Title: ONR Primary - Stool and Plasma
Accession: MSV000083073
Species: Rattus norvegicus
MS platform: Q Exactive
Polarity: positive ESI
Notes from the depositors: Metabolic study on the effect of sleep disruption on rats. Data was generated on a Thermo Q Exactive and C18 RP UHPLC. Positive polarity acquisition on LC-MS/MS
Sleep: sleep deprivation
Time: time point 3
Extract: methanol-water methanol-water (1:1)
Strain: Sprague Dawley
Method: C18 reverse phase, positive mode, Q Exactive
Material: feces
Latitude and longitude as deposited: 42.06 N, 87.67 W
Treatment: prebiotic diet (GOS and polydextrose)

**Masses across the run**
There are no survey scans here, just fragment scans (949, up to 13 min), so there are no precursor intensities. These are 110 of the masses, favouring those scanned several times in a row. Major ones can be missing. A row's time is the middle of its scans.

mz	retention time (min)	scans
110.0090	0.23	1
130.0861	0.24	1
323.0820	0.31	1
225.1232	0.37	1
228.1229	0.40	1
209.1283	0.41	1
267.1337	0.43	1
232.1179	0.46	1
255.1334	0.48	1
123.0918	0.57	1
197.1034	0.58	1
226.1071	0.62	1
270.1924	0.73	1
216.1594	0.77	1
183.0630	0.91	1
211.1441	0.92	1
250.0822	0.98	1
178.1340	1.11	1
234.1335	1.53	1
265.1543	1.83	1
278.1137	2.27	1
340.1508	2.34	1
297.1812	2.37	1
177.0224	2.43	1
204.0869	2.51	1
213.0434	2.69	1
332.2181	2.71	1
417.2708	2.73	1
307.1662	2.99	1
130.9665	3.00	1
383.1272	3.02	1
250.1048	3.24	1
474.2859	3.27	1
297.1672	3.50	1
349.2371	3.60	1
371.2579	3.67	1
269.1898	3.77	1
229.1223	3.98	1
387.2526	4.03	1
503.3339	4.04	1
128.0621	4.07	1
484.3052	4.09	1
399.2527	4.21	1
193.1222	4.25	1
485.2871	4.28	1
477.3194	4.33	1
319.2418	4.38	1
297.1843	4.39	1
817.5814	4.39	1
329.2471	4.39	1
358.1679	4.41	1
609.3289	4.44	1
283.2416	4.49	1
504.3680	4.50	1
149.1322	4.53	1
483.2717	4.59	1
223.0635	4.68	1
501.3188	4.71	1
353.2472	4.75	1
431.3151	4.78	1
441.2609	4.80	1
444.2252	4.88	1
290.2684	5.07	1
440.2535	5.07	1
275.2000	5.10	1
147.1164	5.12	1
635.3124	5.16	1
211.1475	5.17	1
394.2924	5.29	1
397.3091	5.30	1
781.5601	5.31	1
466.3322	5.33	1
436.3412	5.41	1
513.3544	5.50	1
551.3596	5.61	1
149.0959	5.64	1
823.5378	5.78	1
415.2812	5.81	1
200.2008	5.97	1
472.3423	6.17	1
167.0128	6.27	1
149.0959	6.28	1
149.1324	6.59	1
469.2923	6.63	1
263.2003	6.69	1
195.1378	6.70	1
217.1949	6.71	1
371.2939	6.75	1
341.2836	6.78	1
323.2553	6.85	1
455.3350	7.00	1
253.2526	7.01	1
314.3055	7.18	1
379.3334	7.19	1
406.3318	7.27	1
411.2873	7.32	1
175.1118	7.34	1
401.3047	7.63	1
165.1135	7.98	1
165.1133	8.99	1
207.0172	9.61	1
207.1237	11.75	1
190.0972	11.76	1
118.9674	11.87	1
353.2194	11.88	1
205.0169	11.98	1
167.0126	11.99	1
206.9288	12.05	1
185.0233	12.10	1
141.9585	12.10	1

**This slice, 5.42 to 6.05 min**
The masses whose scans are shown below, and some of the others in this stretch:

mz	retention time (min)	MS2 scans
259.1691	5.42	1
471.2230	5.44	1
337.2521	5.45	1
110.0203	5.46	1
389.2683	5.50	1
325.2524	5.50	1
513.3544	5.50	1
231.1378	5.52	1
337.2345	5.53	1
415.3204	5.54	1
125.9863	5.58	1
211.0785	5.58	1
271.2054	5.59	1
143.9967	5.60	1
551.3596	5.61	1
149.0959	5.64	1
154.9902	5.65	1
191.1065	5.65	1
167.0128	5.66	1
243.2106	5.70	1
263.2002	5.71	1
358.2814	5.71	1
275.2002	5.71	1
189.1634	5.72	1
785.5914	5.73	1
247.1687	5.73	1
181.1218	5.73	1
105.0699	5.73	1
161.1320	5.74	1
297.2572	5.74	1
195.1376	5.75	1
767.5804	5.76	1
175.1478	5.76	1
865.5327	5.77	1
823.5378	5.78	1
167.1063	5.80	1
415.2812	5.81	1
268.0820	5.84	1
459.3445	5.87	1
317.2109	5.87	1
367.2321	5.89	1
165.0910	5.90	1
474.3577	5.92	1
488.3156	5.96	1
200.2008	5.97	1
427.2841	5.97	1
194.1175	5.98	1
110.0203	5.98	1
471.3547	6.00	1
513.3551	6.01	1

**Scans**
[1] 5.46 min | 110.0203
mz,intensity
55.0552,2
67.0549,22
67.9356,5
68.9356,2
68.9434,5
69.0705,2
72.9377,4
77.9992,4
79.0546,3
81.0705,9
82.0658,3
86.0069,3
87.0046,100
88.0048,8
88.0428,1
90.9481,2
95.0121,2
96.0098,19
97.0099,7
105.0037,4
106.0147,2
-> Likely inorganic or metal-containing ion. This scan alone may not settle the call. (p = 0.89)

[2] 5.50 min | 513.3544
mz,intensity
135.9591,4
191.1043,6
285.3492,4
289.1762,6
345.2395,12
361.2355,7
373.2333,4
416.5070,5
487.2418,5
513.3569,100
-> C30H50NaO5+; most likely C30H50O5 as [M+Na]+. No structure assigned.

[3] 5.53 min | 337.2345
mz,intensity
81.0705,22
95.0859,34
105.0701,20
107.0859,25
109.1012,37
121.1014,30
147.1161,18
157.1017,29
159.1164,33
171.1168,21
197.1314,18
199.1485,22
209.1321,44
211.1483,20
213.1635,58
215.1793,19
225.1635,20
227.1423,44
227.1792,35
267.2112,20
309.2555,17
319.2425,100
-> By mass alone: 121.1014 C9H13+, 109.1012 C8H13+, 107.0859 C8H11+, 105.0701 C8H9+, 95.0859 C7H11+, 81.0705 C6H9+. Formula: undetermined. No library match.

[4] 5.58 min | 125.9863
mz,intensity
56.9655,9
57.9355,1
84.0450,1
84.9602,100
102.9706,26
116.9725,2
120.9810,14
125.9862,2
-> Reads as calcium adduct ion (CaC3H4NO2+). (p = 0.65)

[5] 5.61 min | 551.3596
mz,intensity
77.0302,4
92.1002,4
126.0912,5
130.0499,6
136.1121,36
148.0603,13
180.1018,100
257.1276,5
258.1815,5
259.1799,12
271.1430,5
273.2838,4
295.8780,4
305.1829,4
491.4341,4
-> By mass alone: 136.1121 C9H14N+, 130.0499 C5H8NO3+. Formula: undetermined. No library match.

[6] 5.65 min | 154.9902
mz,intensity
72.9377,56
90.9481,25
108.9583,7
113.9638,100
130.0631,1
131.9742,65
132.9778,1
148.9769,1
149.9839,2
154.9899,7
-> Likely inorganic or metal-containing ion. (p = 0.80)

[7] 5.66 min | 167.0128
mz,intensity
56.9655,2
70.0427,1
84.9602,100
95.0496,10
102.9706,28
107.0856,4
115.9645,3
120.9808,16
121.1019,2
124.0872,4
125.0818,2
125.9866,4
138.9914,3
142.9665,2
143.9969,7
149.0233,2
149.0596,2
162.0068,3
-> Likely inorganic or metal-containing ion. (p = 0.80)

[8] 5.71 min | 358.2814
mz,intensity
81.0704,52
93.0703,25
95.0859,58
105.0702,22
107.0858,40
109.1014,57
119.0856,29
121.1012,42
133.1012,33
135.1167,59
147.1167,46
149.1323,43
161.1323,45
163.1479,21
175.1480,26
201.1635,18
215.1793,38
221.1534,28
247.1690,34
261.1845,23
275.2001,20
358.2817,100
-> By mass alone: 163.1479 C12H19+, 161.1323 C12H17+, 149.1323 C11H17+, 147.1167 C11H15+, 135.1167 C10H15+, 133.1012 C10H13+, 121.1012 C9H13+, 119.0856 C9H11+, 109.1014 C8H13+, 107.0858 C8H11+, 105.0702 C8H9+, 95.0859 C7H11+, 93.0703 C7H9+, 81.0704 C6H9+. Formula: undetermined. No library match.

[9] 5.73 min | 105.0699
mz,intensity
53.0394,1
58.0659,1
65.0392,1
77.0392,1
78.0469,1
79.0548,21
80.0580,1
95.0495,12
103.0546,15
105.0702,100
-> Ion formula C8H9+; adduct and structure open.

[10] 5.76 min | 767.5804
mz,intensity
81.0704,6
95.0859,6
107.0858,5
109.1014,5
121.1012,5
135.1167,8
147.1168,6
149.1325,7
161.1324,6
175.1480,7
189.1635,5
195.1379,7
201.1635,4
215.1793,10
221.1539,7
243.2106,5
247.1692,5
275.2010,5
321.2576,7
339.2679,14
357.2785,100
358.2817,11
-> Tentatively CC(CCC(=O)OC1CCC2(C)C(CCC3C2CC(O)C2(C)C(C(C)CCC(=O)O)CCC32)C1)C1CCC2C3CCC4CC(O)CCC4(C)C3CC(O)C12C or a related isomer (C48H78O7, [M+H]+). (p = 0.51).
Fragment ions:
- 81.0704: C6H9+
- 95.0859: C7H11+
- 107.0858: C8H11+
- 109.1014: C8H13+
- 121.1012: C9H13+
- 135.1167: C10H15+
- 147.1168: C11H15+
- 149.1325: C11H17+
- 161.1324: C12H17+
- 175.1480: C13H19+
- 189.1635: C14H21+
- 195.1379: C12H19O2+
- 201.1635: C15H21+
- 215.1793: C16H23+
- 221.1539: C14H21O2+
- 243.2106: C18H27+
- 247.1692: C16H23O2+
- 275.2010: C18H27O2+
- 321.2576: C24H33+
- 339.2679: C24H35O+
- 357.2785: C24H37O2+

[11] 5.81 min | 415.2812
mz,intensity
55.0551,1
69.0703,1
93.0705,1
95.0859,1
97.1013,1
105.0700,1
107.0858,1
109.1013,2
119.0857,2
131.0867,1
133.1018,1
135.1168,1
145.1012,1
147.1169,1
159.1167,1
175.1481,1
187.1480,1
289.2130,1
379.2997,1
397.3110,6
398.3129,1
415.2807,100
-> Ion formula C24H40NaO4+; adduct and structure open. This scan alone may not settle the call. (p = 0.95).
Fragment ions:
- 55.0551: C4H7+
- 69.0703: C5H9+
- 93.0705: C7H9+
- 95.0859: C7H11+
- 97.1013: C7H13+
- 105.0700: C8H9+
- 107.0858: C8H11+
- 109.1013: C8H13+
- 119.0857: C9H11+
- 133.1018: C10H13+
- 135.1168: C10H15+
- 145.1012: C11H13+
- 147.1169: C11H15+
- 159.1167: C12H15+
- 175.1481: C13H19+
- 187.1480: C14H19+
- 289.2130: C17H30NaO2+
- 415.2807: precursor

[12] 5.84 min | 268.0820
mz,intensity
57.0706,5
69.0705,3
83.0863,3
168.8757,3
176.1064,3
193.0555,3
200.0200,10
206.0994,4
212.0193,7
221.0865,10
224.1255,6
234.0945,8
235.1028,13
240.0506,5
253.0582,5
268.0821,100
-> Precursor loses C2H4 to 240.0506, H2S to 234.0945, C4H8 to 212.0193, C5H8 to 200.0200. Tentative formulas, best first: C13H18NOS2+ 0.62. Top candidate: [M+H]+ of C13H17NOS2. Assuming C13H18NOS2+: peaks explained: 240.0506 C11H14NOS2+, 234.0945 C13H16NOS+, 212.0193 C9H10NOS2+, 206.0994 C12H16NS+, 200.0200 C8H10NOS2+, 176.1064 C11H14NO+, 83.0863 C6H11+, 69.0705 C5H9+, 57.0706 C4H9+. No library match.

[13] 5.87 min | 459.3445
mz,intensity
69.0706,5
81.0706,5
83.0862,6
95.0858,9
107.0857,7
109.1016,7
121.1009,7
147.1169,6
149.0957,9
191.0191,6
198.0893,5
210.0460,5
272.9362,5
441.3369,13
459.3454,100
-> Best ion formula, uncertain: C29H47O4+. This scan alone may not settle the call. (p = 0.60).
Fragment ions:
- 69.0706: C5H9+
- 81.0706: C6H9+
- 83.0862: C6H11+
- 95.0858: C7H11+
- 107.0857: C8H11+
- 109.1016: C8H13+
- 121.1009: C9H13+
- 147.1169: C11H15+
- 149.0957: C10H13O+
- 198.0893: C10H14O4+•
- 441.3369: C29H45O3+
- 459.3454: precursor

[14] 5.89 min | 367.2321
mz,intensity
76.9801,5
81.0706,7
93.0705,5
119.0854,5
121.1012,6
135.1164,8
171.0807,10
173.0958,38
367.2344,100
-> Tentative formulas, best first: C17H35O8+ 0.90. Top candidate: [M+H]+ of C17H34O8. Assuming C17H35O8+: assigned ions: 173.0958 C12H13O+, 171.0807 C12H11O+, 135.1164 C10H15+, 121.1012 C9H13+, 119.0854 C9H11+, 93.0705 C7H9+, 81.0706 C6H9+. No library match.

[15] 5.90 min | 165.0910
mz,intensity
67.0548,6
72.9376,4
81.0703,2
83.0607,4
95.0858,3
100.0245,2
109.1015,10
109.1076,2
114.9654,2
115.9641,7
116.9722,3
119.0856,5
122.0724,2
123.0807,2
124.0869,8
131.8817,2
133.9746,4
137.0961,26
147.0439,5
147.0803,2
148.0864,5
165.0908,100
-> C10H13O2+; most likely C10H12O2 as [M+H]+. No structure assigned. (p = 0.78).
Fragment ions:
- 67.0548: C5H7+
- 81.0703: C6H9+
- 95.0858: C7H11+
- 109.1015: C8H13+
- 119.0856: C9H11+
- 123.0807: C8H11O+
- 137.0961: C9H13O+
- 147.0803: C10H11O+
- 165.0908: precursor

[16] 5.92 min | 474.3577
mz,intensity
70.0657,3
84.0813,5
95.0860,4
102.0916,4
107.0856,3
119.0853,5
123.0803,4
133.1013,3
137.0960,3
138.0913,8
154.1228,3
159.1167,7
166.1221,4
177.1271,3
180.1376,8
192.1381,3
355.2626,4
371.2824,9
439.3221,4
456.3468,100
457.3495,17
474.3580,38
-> Ion formula C29H48NO4+; adduct and structure open. (p = 0.97).
Fragment ions:
- 84.0813: C5H10N+
- 119.0853: C9H11+
- 123.0803: C8H11O+
- 138.0913: C8H12NO+
- 159.1167: C12H15+
- 180.1376: C11H18NO+
- 439.3221: C29H43O3+
- 456.3468: C29H46NO3+
- 474.3580: precursor

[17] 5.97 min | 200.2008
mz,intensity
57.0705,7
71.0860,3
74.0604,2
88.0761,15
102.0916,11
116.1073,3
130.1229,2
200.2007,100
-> [M+H]+ of C12H25NO; probably Dodecanamide, CCCCCCCCCCCC(N)=O or a near isomer. (p = 0.80). Likely class: Fatty Acyls.
Fragment ions:
- 57.0705: C4H9+
- 71.0860: C5H11+
- 74.0604: C3H8NO+
- 88.0761: C4H10NO+
- 102.0916: C5H12NO+
- 116.1073: C6H14NO+
- 130.1229: C7H16NO+
- 200.2007: precursor

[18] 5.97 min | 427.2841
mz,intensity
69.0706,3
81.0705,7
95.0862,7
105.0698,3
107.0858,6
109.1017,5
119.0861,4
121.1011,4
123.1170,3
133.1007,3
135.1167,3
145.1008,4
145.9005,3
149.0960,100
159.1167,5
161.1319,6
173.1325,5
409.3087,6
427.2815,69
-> Tentative formulas, best first: C27H39O4+ 0.90. Assuming C27H39O4+: peaks explained: 173.1325 C13H17+, 161.1319 C12H17+, 159.1167 C12H15+, 149.0960 C10H13O+, 109.1017 C8H13+, 107.0858 C8H11+, 95.0862 C7H11+, 81.0705 C6H9+. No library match.

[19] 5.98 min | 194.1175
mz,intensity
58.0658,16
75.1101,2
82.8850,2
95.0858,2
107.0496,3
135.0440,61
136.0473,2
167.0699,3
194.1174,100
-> Tentatively (4-carboxyphenyl)methyl-trimethylazanium, C[N+](C)(C)Cc1ccc(C(=O)O)cc1 (C11H16NO2, [M]+). (p = 0.57).
Fragment ions:
- 58.0658: C3H8N+
- 107.0496: C7H7O+
- 135.0440: C8H7O2+
- 194.1174: precursor
Chance of each structure for C11H16NO2 [M]+:
- (4-carboxyphenyl)methyl-trimethylazanium, C[N+](C)(C)Cc1ccc(C(=O)O)cc1: 57%
- (3-carboxyphenyl)methyl-trimethylazanium, C[N+](C)(C)Cc1cccc(C(=O)O)c1: 6%
- other: 37%

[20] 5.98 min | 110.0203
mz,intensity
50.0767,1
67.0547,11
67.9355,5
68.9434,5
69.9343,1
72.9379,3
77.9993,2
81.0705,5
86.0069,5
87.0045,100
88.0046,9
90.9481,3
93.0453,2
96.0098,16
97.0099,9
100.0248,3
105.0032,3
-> Likely inorganic or metal-containing ion. This scan alone may not settle the call. (p = 0.90)

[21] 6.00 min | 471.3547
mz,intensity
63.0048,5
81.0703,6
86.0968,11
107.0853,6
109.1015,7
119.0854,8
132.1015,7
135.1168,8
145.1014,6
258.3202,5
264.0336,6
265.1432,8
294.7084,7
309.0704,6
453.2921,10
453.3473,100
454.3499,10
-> Tentative formulas, best first: C22H52N2O6P+ 0.78; C27H48N2NaO3+ 0.14. Assuming C22H52N2O6P+: assigned product ions: 453.3473 C22H50N2O5P+, 145.1014 C11H13+, 135.1168 C10H15+, 132.1015 C6H14NO2+, 119.0854 C9H11+, 109.1015 C8H13+, 107.0853 C8H11+, 86.0968 C5H12N+, 81.0703 C6H9+. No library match.

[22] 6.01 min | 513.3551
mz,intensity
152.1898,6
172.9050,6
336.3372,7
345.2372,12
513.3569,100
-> Best ion formula, uncertain: C30H50NaO5+.

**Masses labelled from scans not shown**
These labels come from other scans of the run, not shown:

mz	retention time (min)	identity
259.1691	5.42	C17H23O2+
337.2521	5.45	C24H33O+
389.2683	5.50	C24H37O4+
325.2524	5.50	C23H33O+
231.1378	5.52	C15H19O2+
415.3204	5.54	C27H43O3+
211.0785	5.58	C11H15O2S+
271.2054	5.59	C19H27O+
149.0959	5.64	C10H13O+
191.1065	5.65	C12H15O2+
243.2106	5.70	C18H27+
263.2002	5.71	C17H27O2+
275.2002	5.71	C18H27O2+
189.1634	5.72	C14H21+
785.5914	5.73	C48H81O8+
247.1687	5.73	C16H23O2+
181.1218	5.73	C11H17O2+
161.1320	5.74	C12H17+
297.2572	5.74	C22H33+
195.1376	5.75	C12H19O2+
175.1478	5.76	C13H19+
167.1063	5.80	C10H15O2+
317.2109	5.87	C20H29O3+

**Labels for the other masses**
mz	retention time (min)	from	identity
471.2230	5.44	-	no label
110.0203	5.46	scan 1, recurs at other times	probably an inorganic or metal-containing ion (perhaps background, or a peak's tail)
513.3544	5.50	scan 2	probably C30H50O5 [M+Na]+
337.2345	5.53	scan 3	no label
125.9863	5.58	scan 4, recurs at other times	probably a calcium adduct ion (perhaps background, or a peak's tail)
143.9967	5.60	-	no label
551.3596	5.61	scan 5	no label
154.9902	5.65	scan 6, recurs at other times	probably an inorganic or metal-containing ion (perhaps background, or a peak's tail)
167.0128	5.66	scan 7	probably an inorganic or metal-containing ion
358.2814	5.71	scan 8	no label
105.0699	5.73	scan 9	probably C8H9+
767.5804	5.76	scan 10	tentatively CC(CCC(=O)OC1CCC2(C)C(CCC3C2CC(O)C2(C)C(C(C)CCC(=O)O)CCC32)C1)C1CCC2C3CCC4CC(O)CCC4(C)C3CC(O)C12C or an isomer, C48H78O7 [M+H]+
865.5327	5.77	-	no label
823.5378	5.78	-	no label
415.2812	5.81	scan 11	probably C24H40NaO4+
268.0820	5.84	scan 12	no label
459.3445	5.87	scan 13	tentatively C29H47O4+
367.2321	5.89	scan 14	no label
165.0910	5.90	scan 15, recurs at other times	probably C10H12O2 [M+H]+ (perhaps background, or a peak's tail)
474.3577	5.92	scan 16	C29H48NO4+
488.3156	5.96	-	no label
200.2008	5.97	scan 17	likely Dodecanamide or an isomer, C12H25NO [M+H]+, usually a lab contaminant
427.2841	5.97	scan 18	no label
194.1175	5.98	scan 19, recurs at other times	tentatively (4-carboxyphenyl)methyl-trimethylazanium, C11H16NO2 [M]+, usually a lab contaminant (perhaps background, or a peak's tail)
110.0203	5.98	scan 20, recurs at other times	probably an inorganic or metal-containing ion (perhaps background, or a peak's tail)
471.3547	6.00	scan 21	no label
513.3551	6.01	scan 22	tentatively C30H50NaO5+